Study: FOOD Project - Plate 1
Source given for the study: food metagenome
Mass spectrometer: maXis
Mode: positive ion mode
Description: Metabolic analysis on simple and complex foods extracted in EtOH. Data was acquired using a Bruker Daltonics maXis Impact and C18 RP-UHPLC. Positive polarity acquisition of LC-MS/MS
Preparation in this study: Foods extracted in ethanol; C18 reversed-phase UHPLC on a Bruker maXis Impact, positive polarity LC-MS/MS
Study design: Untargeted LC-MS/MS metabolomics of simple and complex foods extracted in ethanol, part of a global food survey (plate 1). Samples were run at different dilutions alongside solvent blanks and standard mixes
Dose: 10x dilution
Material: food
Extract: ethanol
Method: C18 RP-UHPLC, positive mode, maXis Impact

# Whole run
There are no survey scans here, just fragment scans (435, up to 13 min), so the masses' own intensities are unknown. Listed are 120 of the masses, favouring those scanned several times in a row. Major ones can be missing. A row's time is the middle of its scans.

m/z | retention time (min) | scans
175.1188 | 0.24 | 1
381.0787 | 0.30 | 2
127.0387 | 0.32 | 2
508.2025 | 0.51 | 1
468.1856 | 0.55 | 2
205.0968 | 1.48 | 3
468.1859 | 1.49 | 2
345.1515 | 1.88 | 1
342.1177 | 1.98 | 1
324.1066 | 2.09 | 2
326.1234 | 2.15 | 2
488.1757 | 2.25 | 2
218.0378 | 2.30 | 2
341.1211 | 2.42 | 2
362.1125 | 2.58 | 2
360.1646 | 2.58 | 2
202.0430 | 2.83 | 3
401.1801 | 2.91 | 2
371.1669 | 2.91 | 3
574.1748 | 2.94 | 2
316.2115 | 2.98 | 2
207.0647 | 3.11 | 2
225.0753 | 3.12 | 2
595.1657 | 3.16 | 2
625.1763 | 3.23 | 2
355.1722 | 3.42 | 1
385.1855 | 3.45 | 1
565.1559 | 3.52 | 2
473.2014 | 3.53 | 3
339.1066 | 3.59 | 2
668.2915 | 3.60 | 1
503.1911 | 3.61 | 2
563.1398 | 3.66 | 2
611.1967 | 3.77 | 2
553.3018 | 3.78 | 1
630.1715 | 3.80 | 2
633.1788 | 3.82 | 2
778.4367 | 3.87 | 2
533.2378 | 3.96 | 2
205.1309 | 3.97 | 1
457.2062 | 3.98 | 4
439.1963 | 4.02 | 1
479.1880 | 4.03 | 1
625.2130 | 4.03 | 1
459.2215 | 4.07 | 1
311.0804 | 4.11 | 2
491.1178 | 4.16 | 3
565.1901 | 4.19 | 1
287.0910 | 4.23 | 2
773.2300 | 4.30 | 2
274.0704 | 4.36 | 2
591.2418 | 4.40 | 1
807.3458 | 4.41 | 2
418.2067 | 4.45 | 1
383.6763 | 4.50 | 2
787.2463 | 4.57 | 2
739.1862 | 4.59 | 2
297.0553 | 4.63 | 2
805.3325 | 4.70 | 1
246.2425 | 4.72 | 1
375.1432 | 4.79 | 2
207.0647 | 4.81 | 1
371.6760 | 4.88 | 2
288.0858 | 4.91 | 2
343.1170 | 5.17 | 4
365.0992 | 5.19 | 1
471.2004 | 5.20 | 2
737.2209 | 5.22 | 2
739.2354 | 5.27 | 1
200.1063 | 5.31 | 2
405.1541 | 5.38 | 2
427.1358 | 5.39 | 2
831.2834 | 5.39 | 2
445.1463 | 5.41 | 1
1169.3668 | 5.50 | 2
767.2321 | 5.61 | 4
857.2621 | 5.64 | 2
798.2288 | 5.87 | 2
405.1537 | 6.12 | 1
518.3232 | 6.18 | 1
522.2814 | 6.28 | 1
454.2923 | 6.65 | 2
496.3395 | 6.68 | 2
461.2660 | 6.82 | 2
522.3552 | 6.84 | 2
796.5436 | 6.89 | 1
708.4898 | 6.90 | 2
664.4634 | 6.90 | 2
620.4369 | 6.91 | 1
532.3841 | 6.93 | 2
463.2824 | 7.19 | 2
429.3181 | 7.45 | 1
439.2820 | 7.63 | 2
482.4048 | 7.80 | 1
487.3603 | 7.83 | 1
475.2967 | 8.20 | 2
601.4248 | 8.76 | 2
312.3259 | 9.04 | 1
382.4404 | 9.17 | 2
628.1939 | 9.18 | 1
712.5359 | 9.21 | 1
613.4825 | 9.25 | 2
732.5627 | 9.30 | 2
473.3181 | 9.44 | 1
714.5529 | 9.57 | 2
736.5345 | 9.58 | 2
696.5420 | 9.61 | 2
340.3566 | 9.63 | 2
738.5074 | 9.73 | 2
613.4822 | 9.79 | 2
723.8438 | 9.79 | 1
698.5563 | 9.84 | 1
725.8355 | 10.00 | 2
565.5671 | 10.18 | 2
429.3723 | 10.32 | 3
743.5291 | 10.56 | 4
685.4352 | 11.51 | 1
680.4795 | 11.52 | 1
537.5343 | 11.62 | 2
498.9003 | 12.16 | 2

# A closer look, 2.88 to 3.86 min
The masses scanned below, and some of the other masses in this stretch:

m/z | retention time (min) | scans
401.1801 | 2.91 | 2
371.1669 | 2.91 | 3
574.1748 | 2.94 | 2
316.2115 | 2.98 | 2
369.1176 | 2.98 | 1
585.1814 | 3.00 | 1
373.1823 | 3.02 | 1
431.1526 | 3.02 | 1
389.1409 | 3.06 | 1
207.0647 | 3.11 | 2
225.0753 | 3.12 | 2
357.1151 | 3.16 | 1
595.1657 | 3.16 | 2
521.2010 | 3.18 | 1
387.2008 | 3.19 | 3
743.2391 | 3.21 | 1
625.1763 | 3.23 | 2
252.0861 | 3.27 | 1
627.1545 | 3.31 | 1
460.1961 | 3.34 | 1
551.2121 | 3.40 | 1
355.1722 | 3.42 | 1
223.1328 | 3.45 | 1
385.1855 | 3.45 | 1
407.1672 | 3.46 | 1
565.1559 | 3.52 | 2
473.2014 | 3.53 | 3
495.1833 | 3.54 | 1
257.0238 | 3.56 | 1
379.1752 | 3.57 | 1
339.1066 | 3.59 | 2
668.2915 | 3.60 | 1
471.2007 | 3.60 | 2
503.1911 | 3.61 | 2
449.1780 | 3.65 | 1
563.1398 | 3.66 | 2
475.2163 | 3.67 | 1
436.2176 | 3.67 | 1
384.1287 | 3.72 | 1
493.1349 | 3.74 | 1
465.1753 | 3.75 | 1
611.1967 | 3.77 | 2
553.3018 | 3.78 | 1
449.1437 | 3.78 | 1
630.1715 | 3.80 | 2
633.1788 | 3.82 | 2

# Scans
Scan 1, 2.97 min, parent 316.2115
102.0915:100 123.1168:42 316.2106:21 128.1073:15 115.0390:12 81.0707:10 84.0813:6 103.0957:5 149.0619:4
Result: Ion C16H30NO5+, likely [M+H]+ of C16H29NO5; structure open. Likely class: Fatty Acyls.
Possible structures for C16H29NO5 [M+H]+ (probability):
  COC(=O)CCC(=O)OCCN1C(C)(C)CC(O)CC1(C)C: 11%
  CC1(C)CC(OC(=O)CCCC(=O)O)CC(C)(C)N1CCO (in silico): 3%
  COC(=O)CCC(=O)OC1CC(C)(C)N(CCO)C(C)(C)C1 (in silico): 3%
  none of these: 83%
Annotated peaks:
  81.0707 C6H9+
  84.0813 C5H10N+
  102.0915 C5H12NO+
  115.0390 C5H7O3+
  123.1168 C9H15+
  128.1073 C7H14NO+
  316.2106 precursor

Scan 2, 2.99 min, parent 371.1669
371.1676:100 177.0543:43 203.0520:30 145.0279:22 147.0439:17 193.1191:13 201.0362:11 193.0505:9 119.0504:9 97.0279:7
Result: Tentative composition C16H28NaO8+.
Annotated peaks:
  97.0279 C5H5O2+
  145.0279 C9H5O2+
  147.0439 C9H7O2+
  177.0543 C10H9O3+
  193.1191 C10H18NaO2+
  201.0362 C6H10NaO6+
  203.0520 C6H12NaO6+
  371.1676 precursor

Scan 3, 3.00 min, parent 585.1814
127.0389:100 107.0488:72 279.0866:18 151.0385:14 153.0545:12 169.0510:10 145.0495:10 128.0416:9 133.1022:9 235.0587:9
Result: Ion C26H33O15+, likely [M+H]+ of C26H32O15; structure open.
Annotated peaks:
  107.0488 C7H7O+
  127.0389 C6H7O3+
  145.0495 C6H9O4+
  151.0385 C8H7O3+
  153.0545 C8H9O3+
  279.0866 C14H15O6+

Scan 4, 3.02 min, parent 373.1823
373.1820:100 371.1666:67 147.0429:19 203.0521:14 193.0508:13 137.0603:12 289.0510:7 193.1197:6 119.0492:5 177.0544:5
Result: Tentative composition C16H30NaO8+. The call may need more than this one scan.

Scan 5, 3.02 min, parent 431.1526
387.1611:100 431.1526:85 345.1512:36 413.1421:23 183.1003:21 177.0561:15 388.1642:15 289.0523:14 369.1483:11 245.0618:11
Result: Mass differences fit H2O to 413.1421, C3H2O3 to 345.1512.

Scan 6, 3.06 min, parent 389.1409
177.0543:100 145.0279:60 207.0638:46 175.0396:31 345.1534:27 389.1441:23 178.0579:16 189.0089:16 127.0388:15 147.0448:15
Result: By mass alone: 127.0388 C6H7O3+.

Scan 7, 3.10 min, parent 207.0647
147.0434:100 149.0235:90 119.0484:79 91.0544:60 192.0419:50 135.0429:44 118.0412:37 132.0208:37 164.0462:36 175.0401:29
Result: Ion formula C11H11O4+; adduct and structure open. Likely class: Cinnamic acids and derivatives.
Annotated peaks:
  91.0544 C7H7+
  118.0412 C8H6O+•
  119.0484 C8H7O+
  135.0429 C8H7O2+
  147.0434 C9H7O2+
  149.0235 C8H5O3+
  164.0462 C9H8O3+•
  192.0419 C10H8O4+•

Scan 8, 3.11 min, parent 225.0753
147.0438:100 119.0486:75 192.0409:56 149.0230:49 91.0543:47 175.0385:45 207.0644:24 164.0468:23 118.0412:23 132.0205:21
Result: Level 2: Sinapic acid | C11H12O5 | [M+H]+ | COc1cc(C=CC(=O)O)cc(OC)c1O.
Annotated peaks:
  91.0543 C7H7+ benzyl/tropylium
  118.0412 C8H6O+•
  119.0486 C8H7O+
  147.0438 C9H7O2+ coumaroyl acylium
  149.0230 C8H5O3+
  164.0468 C9H8O3+•
  175.0385 C10H7O3+
  192.0409 C10H8O4+•
  207.0644 C11H11O4+

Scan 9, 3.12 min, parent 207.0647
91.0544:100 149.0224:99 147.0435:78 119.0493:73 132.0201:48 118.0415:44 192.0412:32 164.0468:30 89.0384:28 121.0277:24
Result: Comes out with scan 8, and the two masses fit one molecule, C11H12O5, as [M+H]+ there and [M+H-H2O]+ here. That would make the ion C11H11O4+.
Annotated peaks:
  89.0384 C7H5+
  91.0544 C7H7+
  118.0415 C8H6O+•
  119.0493 C8H7O+
  121.0277 C7H5O2+
  147.0435 C9H7O2+
  149.0224 C8H5O3+
  164.0468 C9H8O3+•
  192.0412 C10H8O4+•

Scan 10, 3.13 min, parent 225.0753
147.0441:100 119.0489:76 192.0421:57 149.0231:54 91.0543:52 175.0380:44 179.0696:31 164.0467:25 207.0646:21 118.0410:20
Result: C11H12O5, [M+H]+: Sinapic acid or an isomer (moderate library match). COc1cc(C=CC(=O)O)cc(OC)c1O.
Annotated peaks:
  91.0543 C7H7+
  118.0410 C8H6O+•
  119.0489 C8H7O+
  147.0441 C9H7O2+
  149.0231 C8H5O3+
  164.0467 C9H8O3+•
  175.0380 C10H7O3+
  179.0696 C10H11O3+
  192.0421 C10H8O4+•
  207.0646 C11H11O4+

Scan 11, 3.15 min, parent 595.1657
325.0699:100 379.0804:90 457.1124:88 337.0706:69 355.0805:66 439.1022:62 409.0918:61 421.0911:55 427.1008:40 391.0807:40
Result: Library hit: Vicenin 2; C27H30O15; [M+H]+; O=c1cc(-c2ccc(O)cc2)oc2c(C3OC(CO)C(O)C(O)C3O)c(O)c(C3OC(CO)C(O)C(O)C3O)c(O)c12. Ambiguous: 5,7-dihydroxy-3-(4-hydroxyphenyl)-6,8-bis[3,4,5-trihydroxy-6-(hydroxymethyl)oxan-2-yl]chromen-4-one (O=c1c(-c2ccc(O)cc2)coc2c(C3OC(CO)C(O)C(O)C3O)c(O)c(C3OC(CO)C(O)C(O)C3O)c(O)c12) fits too.
Annotated peaks:
  325.0699 C18H13O6+
  337.0706 C19H13O6+
  355.0805 C19H15O7+
  427.1008 C22H19O9+
  457.1124 C23H21O10+

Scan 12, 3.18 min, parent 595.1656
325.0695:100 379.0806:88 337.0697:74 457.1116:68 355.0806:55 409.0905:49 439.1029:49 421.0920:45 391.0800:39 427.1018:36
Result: Neutral formula C27H30O15 ([M+H]+); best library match Vicenin 2, SMILES O=c1cc(-c2ccc(O)cc2)oc2c(C3OC(CO)C(O)C(O)C3O)c(O)c(C3OC(CO)C(O)C(O)C3O)c(O)c12. The isomer 5,7-dihydroxy-3-(4-hydroxyphenyl)-6,8-bis[3,4,5-trihydroxy-6-(hydroxymethyl)oxan-2-yl]chromen-4-one (O=c1c(-c2ccc(O)cc2)coc2c(C3OC(CO)C(O)C(O)C3O)c(O)c(C3OC(CO)C(O)C(O)C3O)c(O)c12) fits about as well.
Annotated peaks:
  325.0695 C18H13O6+
  337.0697 C19H13O6+
  355.0806 C19H15O7+
  427.1018 C22H19O9+
  457.1116 C23H21O10+

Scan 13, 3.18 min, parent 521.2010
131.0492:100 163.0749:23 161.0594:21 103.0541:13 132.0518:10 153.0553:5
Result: Ion formula C26H33O11+; adduct and structure open.
Annotated peaks:
  103.0541 C8H7+
  131.0492 C9H7O+
  153.0553 C8H9O3+
  161.0594 C10H9O2+
  163.0749 C10H11O2+

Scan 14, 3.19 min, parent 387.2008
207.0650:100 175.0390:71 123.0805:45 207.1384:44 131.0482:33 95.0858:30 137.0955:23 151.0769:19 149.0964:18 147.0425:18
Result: Ion C19H31O8+, likely [M+H]+ of C19H30O8; structure open.
Possible structures for C19H30O8 [M+H]+ (probability):
  CC1=C(C=CC(CO)OC2OC(CO)C(O)C(O)C2O)C(C)(C)CC(=O)C1: 20%
  none of these: 80%
Annotated peaks:
  95.0858 C7H11+
  123.0805 C8H11O+
  131.0482 C9H7O+
  137.0955 C9H13O+
  149.0964 C10H13O+
  175.0390 C10H7O3+
  207.0650 C11H11O4+
  207.1384 C13H19O2+

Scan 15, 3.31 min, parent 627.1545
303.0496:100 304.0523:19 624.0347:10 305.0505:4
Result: Ion formula C27H31O17+; adduct and structure open.
Possible structures (probability):
  Delphinidin 3,5-diglucoside, OCC1OC(Oc2cc3c(OC4OC(CO)C(O)C(O)C4O)cc(O)cc3[o+]c2-c2cc(O)c(O)c(O)c2)C(O)C(O)C1O as [M]+: 18%
  q-Gal-glu, O=c1c(OC2OC(CO)C(O)C(O)C2O)c(-c2ccc(O)c(O)c2)oc2cc(OC3OC(CO)C(O)C(O)C3O)cc(O)c12 as [M+H]+: 8%
  none of these: 74%
Annotated peaks:
  303.0496 C15H11O7+
  305.0505 C11H13O10+

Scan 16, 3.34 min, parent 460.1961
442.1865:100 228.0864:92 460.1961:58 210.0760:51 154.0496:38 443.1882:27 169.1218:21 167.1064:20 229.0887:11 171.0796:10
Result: Tentative composition C24H30NO8+.
Annotated peaks:
  154.0496 C7H8NO3+
  167.1064 C10H15O2+
  169.1218 C10H17O2+
  171.0796 C12H11O+
  210.0760 C10H12NO4+
  228.0864 C10H14NO5+
  442.1865 C24H28NO7+
  460.1961 precursor

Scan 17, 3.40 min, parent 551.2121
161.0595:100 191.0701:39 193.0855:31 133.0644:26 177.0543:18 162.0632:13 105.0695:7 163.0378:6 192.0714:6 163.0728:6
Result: Ion formula C27H35O12+; adduct and structure open.
Annotated peaks:
  105.0695 C8H9+
  133.0644 C9H9O+
  161.0595 C10H9O2+
  163.0378 C9H7O3+
  177.0543 C10H9O3+
  191.0701 C11H11O3+
  193.0855 C11H13O3+

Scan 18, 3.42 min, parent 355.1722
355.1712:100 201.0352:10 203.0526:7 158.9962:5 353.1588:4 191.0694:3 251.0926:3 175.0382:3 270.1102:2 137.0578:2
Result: Tentative composition C16H28NaO7+.

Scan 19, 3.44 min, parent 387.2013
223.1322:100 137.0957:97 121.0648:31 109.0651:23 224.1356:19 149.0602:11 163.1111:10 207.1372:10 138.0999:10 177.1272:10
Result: Ion C19H31O8+, likely [M+H]+ of C19H30O8; structure open.
Possible structures for C19H30O8 [M+H]+ (probability):
  CC1=C(C=CC(CO)OC2OC(CO)C(O)C(O)C2O)C(C)(C)CC(=O)C1: 10%
  none of these: 90%
Annotated peaks:
  109.0651 C7H9O+
  121.0648 C8H9O+
  137.0957 C9H13O+
  149.0602 C9H9O2+
  163.1111 C11H15O+
  177.1272 C12H17O+
  207.1372 C13H19O2+
  223.1322 C13H19O3+

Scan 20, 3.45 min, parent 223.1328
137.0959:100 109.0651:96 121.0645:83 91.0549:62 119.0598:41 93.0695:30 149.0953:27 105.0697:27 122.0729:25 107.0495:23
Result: Ion C13H19O3+, likely [M+H]+ of C13H18O3; structure open.
Annotated peaks:
  91.0549 C7H7+
  93.0695 C7H9+
  105.0697 C8H9+
  107.0495 C7H7O+
  109.0651 C7H9O+
  121.0645 C8H9O+
  122.0729 C8H10O+•
  137.0959 C9H13O+
  149.0953 C10H13O+

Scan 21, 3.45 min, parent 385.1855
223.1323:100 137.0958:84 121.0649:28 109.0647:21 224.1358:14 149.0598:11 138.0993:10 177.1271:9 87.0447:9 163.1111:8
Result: Ion C19H29O8+, likely [M+H]+ of C19H28O8; structure open.
Possible structures for C19H28O8 [M+H]+ (probability):
  CC1=CC(=O)CC(C)(C)C1C=CC(=O)COC1OC(CO)C(O)C(O)C1O (in silico): 10%
  Excoecarioside B, CC1C=CC2(O1)C(COC1OC(CO)C(O)C(O)C1O)=CC(=O)CC2(C)C: 7%
  none of these: 83%
Annotated peaks:
  87.0447 C4H7O2+
  109.0647 C7H9O+
  121.0649 C8H9O+
  137.0958 C9H13O+
  149.0598 C9H9O2+
  163.1111 C11H15O+
  177.1271 C12H17O+
  223.1323 C13H19O3+

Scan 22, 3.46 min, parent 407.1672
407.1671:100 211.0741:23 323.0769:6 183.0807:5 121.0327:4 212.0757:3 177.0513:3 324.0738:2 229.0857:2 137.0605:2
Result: Elutes with scan 21, and the two masses fit one molecule, C19H28O8, as [M+H]+ there and [M+Na]+ here. The ion is then C19H28NaO8+.
Annotated peaks:
  137.0605 C8H9O2+
  177.0513 C8H10NaO3+
  183.0807 C13H11O+
  211.0741 C14H11O2+
  407.1671 precursor

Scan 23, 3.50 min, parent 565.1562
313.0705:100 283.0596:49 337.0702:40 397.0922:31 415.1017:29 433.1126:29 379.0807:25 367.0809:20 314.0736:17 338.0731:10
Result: Ion C26H29O14+, likely [M+H]+ of C26H28O14; structure open.
Possible structures for C26H28O14 [M+H]+ (probability):
  O=c1cc(-c2ccc(O)cc2)oc2c(C3OC(CO)C(O)C(O)C3OC3OCC(O)C(O)C3O)c(O)cc(O)c12: 34%
  Isovitexin 2''-O-arabinoside, O=c1cc(-c2ccc(O)cc2)oc2cc(O)c(C3OC(CO)C(O)C(O)C3OC3OCC(O)C(O)C3O)c(O)c12: 13%
  none of these: 53%
Annotated peaks:
  283.0596 C16H11O5+
  313.0705 C17H13O6+
  337.0702 C19H13O6+
  367.0809 C20H15O7+
  397.0922 C21H17O8+
  415.1017 C21H19O9+
  433.1126 C21H21O10+

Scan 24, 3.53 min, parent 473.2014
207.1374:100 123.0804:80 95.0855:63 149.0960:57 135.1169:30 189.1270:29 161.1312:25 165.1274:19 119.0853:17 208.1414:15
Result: Ion formula C22H33O11+; adduct and structure open.
Annotated peaks:
  95.0855 C7H11+
  119.0853 C9H11+
  123.0804 C8H11O+
  135.1169 C10H15+
  149.0960 C10H13O+
  165.1274 C11H17O+
  189.1270 C13H17O+
  207.1374 C13H19O2+

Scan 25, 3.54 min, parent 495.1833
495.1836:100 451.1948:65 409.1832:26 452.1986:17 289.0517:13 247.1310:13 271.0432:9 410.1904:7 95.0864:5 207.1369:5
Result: Ion C22H32NaO11+, likely [M+Na]+ of C22H32O11; structure open.
Annotated peaks:
  207.1369 C13H19O2+
  247.1310 C13H20NaO3+
  289.0517 C9H14NaO9+
  409.1832 C19H30NaO8+
  410.1904 C19H31NaO8+•
  451.1948 C21H32NaO9+
  495.1836 precursor

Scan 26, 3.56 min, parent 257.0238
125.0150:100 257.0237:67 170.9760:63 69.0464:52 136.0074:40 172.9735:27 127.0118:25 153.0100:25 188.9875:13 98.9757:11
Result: [M+H]+ of C11H10Cl2N2O; best candidate, uncertain: 1-(2,4-dichlorophenyl)-2-imidazol-1-ylethanol, OC(Cn1ccnc1)c1ccc(Cl)cc1Cl. Likely class: Benzene and substituted derivatives.
Possible structures for C11H10Cl2N2O [M+H]+ (probability):
  1-(2,4-dichlorophenyl)-2-imidazol-1-ylethanol, OC(Cn1ccnc1)c1ccc(Cl)cc1Cl: 67%
  none of these: 33%
Annotated peaks:
  98.9757 C2H5Cl2+
  125.0150 C7H6Cl+
  136.0074 C8H5Cl+•
  153.0100 C8H6ClO+
  170.9760 C8H5Cl2+
  188.9875 C8H7Cl2O+
  257.0237 precursor

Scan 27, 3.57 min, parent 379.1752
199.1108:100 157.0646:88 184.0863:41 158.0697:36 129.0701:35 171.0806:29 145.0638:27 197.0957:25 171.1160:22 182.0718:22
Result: Ion C20H27O7+, likely [M+H]+ of C20H26O7; structure open.
Possible structures for C20H26O7 [M+H]+ (probability):
  CC#CC#CC#CC=CCC(CCCO)OC1OC(CO)C(O)C(O)C1O: 7%
  CC1(C)C=Cc2cc(C=CCOC3OC(CO)C(O)C(O)C3O)ccc2O1 (in silico): 4%
  none of these: 89%
Annotated peaks:
  129.0701 C10H9+
  145.0638 C10H9O+
  157.0646 C11H9O+
  171.0806 C12H11O+
  171.1160 C13H15+
  182.0718 C13H10O+•
  197.0957 C14H13O+
  199.1108 C14H15O+

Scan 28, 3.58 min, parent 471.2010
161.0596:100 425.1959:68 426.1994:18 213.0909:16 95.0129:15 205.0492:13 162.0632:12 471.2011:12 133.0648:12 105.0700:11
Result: C26H30O8, [M+H]+: Limonin or an isomer (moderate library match). CC1(C)OC2CC(=O)OCC23C1CC(=O)C1(C)C3CCC2(C)C(c3ccoc3)OC(=O)C3OC321.
Annotated peaks:
  95.0129 C5H3O2+
  105.0700 C8H9+
  133.0648 C9H9O+
  161.0596 C10H9O2+
  205.0492 C11H9O4+
  213.0909 C14H13O2+
  425.1959 C25H29O6+
  471.2011 precursor

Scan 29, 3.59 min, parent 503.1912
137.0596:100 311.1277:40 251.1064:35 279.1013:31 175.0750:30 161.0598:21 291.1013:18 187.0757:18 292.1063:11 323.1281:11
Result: [M+H-H2O]+, C26H32O11, COc1cc(C2Oc3c(OC)cc(C=CCO)cc3C2CO)ccc1OC1OC(CO)C(O)C(O)C1O, Dehydrodiconiferyl alcohol 4-O-beta-D-glucopyranoside [level 2] A positional isomer or stereoisomer could give the same spectrum.
Annotated peaks:
  137.0596 C8H9O2+
  161.0598 C10H9O2+
  175.0750 C11H11O2+
  187.0757 C12H11O2+
  251.1064 C17H15O2+
  279.1013 C18H15O3+
  291.1013 C19H15O3+
  311.1277 C19H19O4+
  323.1281 C20H19O4+

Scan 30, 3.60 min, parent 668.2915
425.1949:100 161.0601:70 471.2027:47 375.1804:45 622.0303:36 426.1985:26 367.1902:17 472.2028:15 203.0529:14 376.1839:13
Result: Ion formula C32H46NO14+; adduct and structure open.
Annotated peaks:
  161.0601 C10H9O2+
  367.1902 C23H27O4+
  375.1804 C21H27O6+
  425.1949 C25H29O6+
  471.2027 C29H29NO5+•
  472.2028 C18H34NO13+

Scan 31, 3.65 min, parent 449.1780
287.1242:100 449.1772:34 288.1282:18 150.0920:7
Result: Ion C21H30NaO9+, likely [M+Na]+ of C21H30O9; structure open.
Annotated peaks:
  287.1242 C15H20NaO4+
  449.1772 precursor

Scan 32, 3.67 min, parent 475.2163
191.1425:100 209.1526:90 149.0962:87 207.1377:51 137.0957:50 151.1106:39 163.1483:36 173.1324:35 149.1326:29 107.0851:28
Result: Ion formula C22H35O11+; adduct and structure open.
Annotated peaks:
  107.0851 C8H11+
  137.0957 C9H13O+
  149.0962 C10H13O+
  149.1326 C11H17+
  151.1106 C10H15O+
  163.1483 C12H19+
  173.1324 C13H17+
  191.1425 C13H19O+
  207.1377 C13H19O2+
  209.1526 C13H21O2+

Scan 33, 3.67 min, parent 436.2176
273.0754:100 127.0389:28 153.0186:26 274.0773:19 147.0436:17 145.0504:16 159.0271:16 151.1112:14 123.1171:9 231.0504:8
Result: By mass alone: 151.1112 C10H15O+, 145.0504 C7H5N4+, 127.0389 C6H7O3+, 123.1171 C9H15+.

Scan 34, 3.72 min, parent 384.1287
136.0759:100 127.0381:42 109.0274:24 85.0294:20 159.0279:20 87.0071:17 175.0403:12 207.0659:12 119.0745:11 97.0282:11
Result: Ion formula C17H22NO9+; adduct and structure open.
Annotated peaks:
  87.0071 C3H3O3+
  97.0282 C5H5O2+
  109.0274 C6H5O2+
  127.0381 C6H7O3+
  136.0759 C8H10NO+
  159.0279 C6H7O5+
  207.0659 C11H11O4+

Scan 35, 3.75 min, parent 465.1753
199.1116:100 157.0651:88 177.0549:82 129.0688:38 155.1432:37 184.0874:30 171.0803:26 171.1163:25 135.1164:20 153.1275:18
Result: Tentative composition C23H29O10+.
Annotated peaks:
  129.0688 C10H9+
  135.1164 C10H15+
  153.1275 C10H17O+
  155.1432 C10H19O+
  157.0651 C11H9O+
  171.0803 C12H11O+
  171.1163 C13H15+
  177.0549 C10H9O3+
  184.0874 C13H12O+•
  199.1116 C14H15O+

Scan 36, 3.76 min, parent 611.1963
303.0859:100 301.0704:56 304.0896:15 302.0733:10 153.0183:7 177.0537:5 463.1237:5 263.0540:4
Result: Level 3: C28H34O15 | [M+H]+ | Hesperidin or isomer | COc1ccc(C2CC(=O)c3c(O)cc(OC4OC(COC5OC(C)C(O)C(O)C5O)C(O)C(O)C4O)cc3O2)cc1O Alternative with the same formula: Neohesperidin (COc1ccc(C2CC(=O)c3c(O)cc(OC4OC(CO)C(O)C(O)C4OC4OC(C)C(O)C(O)C4O)cc3O2)cc1O).
Annotated peaks:
  153.0183 C7H5O4+
  177.0537 C10H9O3+
  263.0540 C13H11O6+
  301.0704 C16H13O6+
  303.0859 C16H15O6+

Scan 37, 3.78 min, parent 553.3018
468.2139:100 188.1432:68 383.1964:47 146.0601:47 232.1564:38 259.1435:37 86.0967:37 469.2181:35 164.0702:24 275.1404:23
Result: Ion formula C30H41N4O6+; adduct and structure open.
Annotated peaks:
  86.0967 C5H12N+
  146.0601 C9H8NO+
  164.0702 C9H10NO2+
  188.1432 C13H18N+
  232.1564 C14H20N2O+•
  259.1435 C15H19N2O2+
  275.1404 C18H17N3+•
  383.1964 C22H27N2O4+
  468.2139 C25H30N3O6+

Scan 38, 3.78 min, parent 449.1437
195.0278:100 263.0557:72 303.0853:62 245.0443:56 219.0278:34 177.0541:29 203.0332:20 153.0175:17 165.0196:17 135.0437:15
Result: Ion C22H25O10+, likely [M+H]+ of C22H24O10; structure open.
Annotated peaks:
  135.0437 C8H7O2+
  153.0175 C7H5O4+
  177.0541 C10H9O3+
  195.0278 C9H7O5+
  203.0332 C11H7O4+
  219.0278 C11H7O5+
  245.0443 C13H9O5+
  263.0557 C13H11O6+
  303.0853 C16H15O6+

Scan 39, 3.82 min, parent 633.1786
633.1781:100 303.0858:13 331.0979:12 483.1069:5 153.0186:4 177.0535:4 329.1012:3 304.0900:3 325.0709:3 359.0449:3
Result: Appears at about the same time as scan 36, and the two masses fit one molecule, C28H34O15, as [M+H]+ there and [M+Na]+ here. From this scan alone: [M+Na]+ of C28H34O15; probably Neohesperidin, COc1ccc(C2CC(=O)c3c(O)cc(OC4OC(CO)C(O)C(O)C4OC4OC(C)C(O)C(O)C4O)cc3O2)cc1O or a near isomer.

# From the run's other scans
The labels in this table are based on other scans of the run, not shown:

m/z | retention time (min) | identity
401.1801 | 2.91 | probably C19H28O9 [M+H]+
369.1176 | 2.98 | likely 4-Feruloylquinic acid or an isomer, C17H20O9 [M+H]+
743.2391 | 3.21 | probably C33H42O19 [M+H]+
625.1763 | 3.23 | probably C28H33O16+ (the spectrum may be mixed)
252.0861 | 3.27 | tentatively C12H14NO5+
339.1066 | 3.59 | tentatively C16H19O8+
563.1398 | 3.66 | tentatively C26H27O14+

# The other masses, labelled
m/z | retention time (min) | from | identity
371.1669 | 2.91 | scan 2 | tentatively C16H28NaO8+
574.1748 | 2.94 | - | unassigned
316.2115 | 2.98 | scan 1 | probably C16H29NO5 [M+H]+
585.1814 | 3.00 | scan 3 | probably C26H32O15 [M+H]+
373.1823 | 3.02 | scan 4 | tentatively C16H30NaO8+
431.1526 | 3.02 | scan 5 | unassigned
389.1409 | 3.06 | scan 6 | unassigned
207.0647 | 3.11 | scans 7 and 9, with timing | probably [M+H-H2O]+ of the molecule that gives 225.0753 (putatively Sinapic acid)
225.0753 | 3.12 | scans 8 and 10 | putatively Sinapic acid, C11H12O5 [M+H]+
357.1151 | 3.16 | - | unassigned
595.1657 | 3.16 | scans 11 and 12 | putatively Vicenin 2 or an isomer, C27H30O15 [M+H]+
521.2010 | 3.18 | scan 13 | C26H33O11+
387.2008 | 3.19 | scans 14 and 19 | probably C19H30O8 [M+H]+
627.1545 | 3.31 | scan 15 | C27H31O17+
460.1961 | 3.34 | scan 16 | tentatively C24H30NO8+
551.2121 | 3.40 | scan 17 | C27H35O12+
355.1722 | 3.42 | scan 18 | tentatively C16H28NaO7+
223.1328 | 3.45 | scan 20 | probably C13H18O3 [M+H]+
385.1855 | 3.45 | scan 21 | probably C19H28O8 [M+H]+
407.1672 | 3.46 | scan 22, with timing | probably [M+Na]+ of the molecule that gives 385.1855 (C19H28O8)
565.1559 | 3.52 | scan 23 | probably C26H28O14 [M+H]+
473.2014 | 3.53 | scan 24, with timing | probably [M+H]+ of the molecule that gives 495.1833 (C22H32O11)
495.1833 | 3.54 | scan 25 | probably C22H32O11 [M+Na]+
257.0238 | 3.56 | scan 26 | tentatively 1-(2,4-dichlorophenyl)-2-imidazol-1-ylethanol, C11H10Cl2N2O [M+H]+
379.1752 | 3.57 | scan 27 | probably C20H26O7 [M+H]+
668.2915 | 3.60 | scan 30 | C32H46NO14+
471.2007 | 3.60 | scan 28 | tentatively Limonin or an isomer, C26H30O8 [M+H]+
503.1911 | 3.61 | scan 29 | putatively Dehydrodiconiferyl alcohol 4-O-beta-D-glucopyranoside or an isomer, C26H32O11 [M+H-H2O]+
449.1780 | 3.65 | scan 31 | probably C21H30O9 [M+Na]+
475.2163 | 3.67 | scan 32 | C22H35O11+
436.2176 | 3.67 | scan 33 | unassigned
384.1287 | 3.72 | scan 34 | C17H22NO9+
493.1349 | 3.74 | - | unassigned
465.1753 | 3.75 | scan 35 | tentatively C23H29O10+
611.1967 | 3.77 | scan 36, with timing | tentatively Hesperidin or an isomer, C28H34O15 [M+H]+, though it may just be [M+H]+ of the molecule that gives 633.1788 (likely Neohesperidin or an isomer)
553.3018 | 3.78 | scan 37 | C30H41N4O6+
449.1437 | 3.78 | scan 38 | probably C22H24O10 [M+H]+
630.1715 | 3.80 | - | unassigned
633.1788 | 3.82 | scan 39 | likely Neohesperidin or an isomer, C28H34O15 [M+Na]+

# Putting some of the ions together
- At 3.12 min, 2 masses probably come from one molecule, putatively Sinapic acid (C11H12O5): 225.0753 [M+H]+ and 207.0647 [M+H-H2O]+.
- At 3.45 min, 2 masses probably come from one molecule, C19H28O8: 385.1855 [M+H]+ and 407.1672 [M+Na]+.
- At 3.54 min, 2 masses probably come from one molecule, C22H32O11: 495.1833 [M+Na]+ and 473.2014 [M+H]+.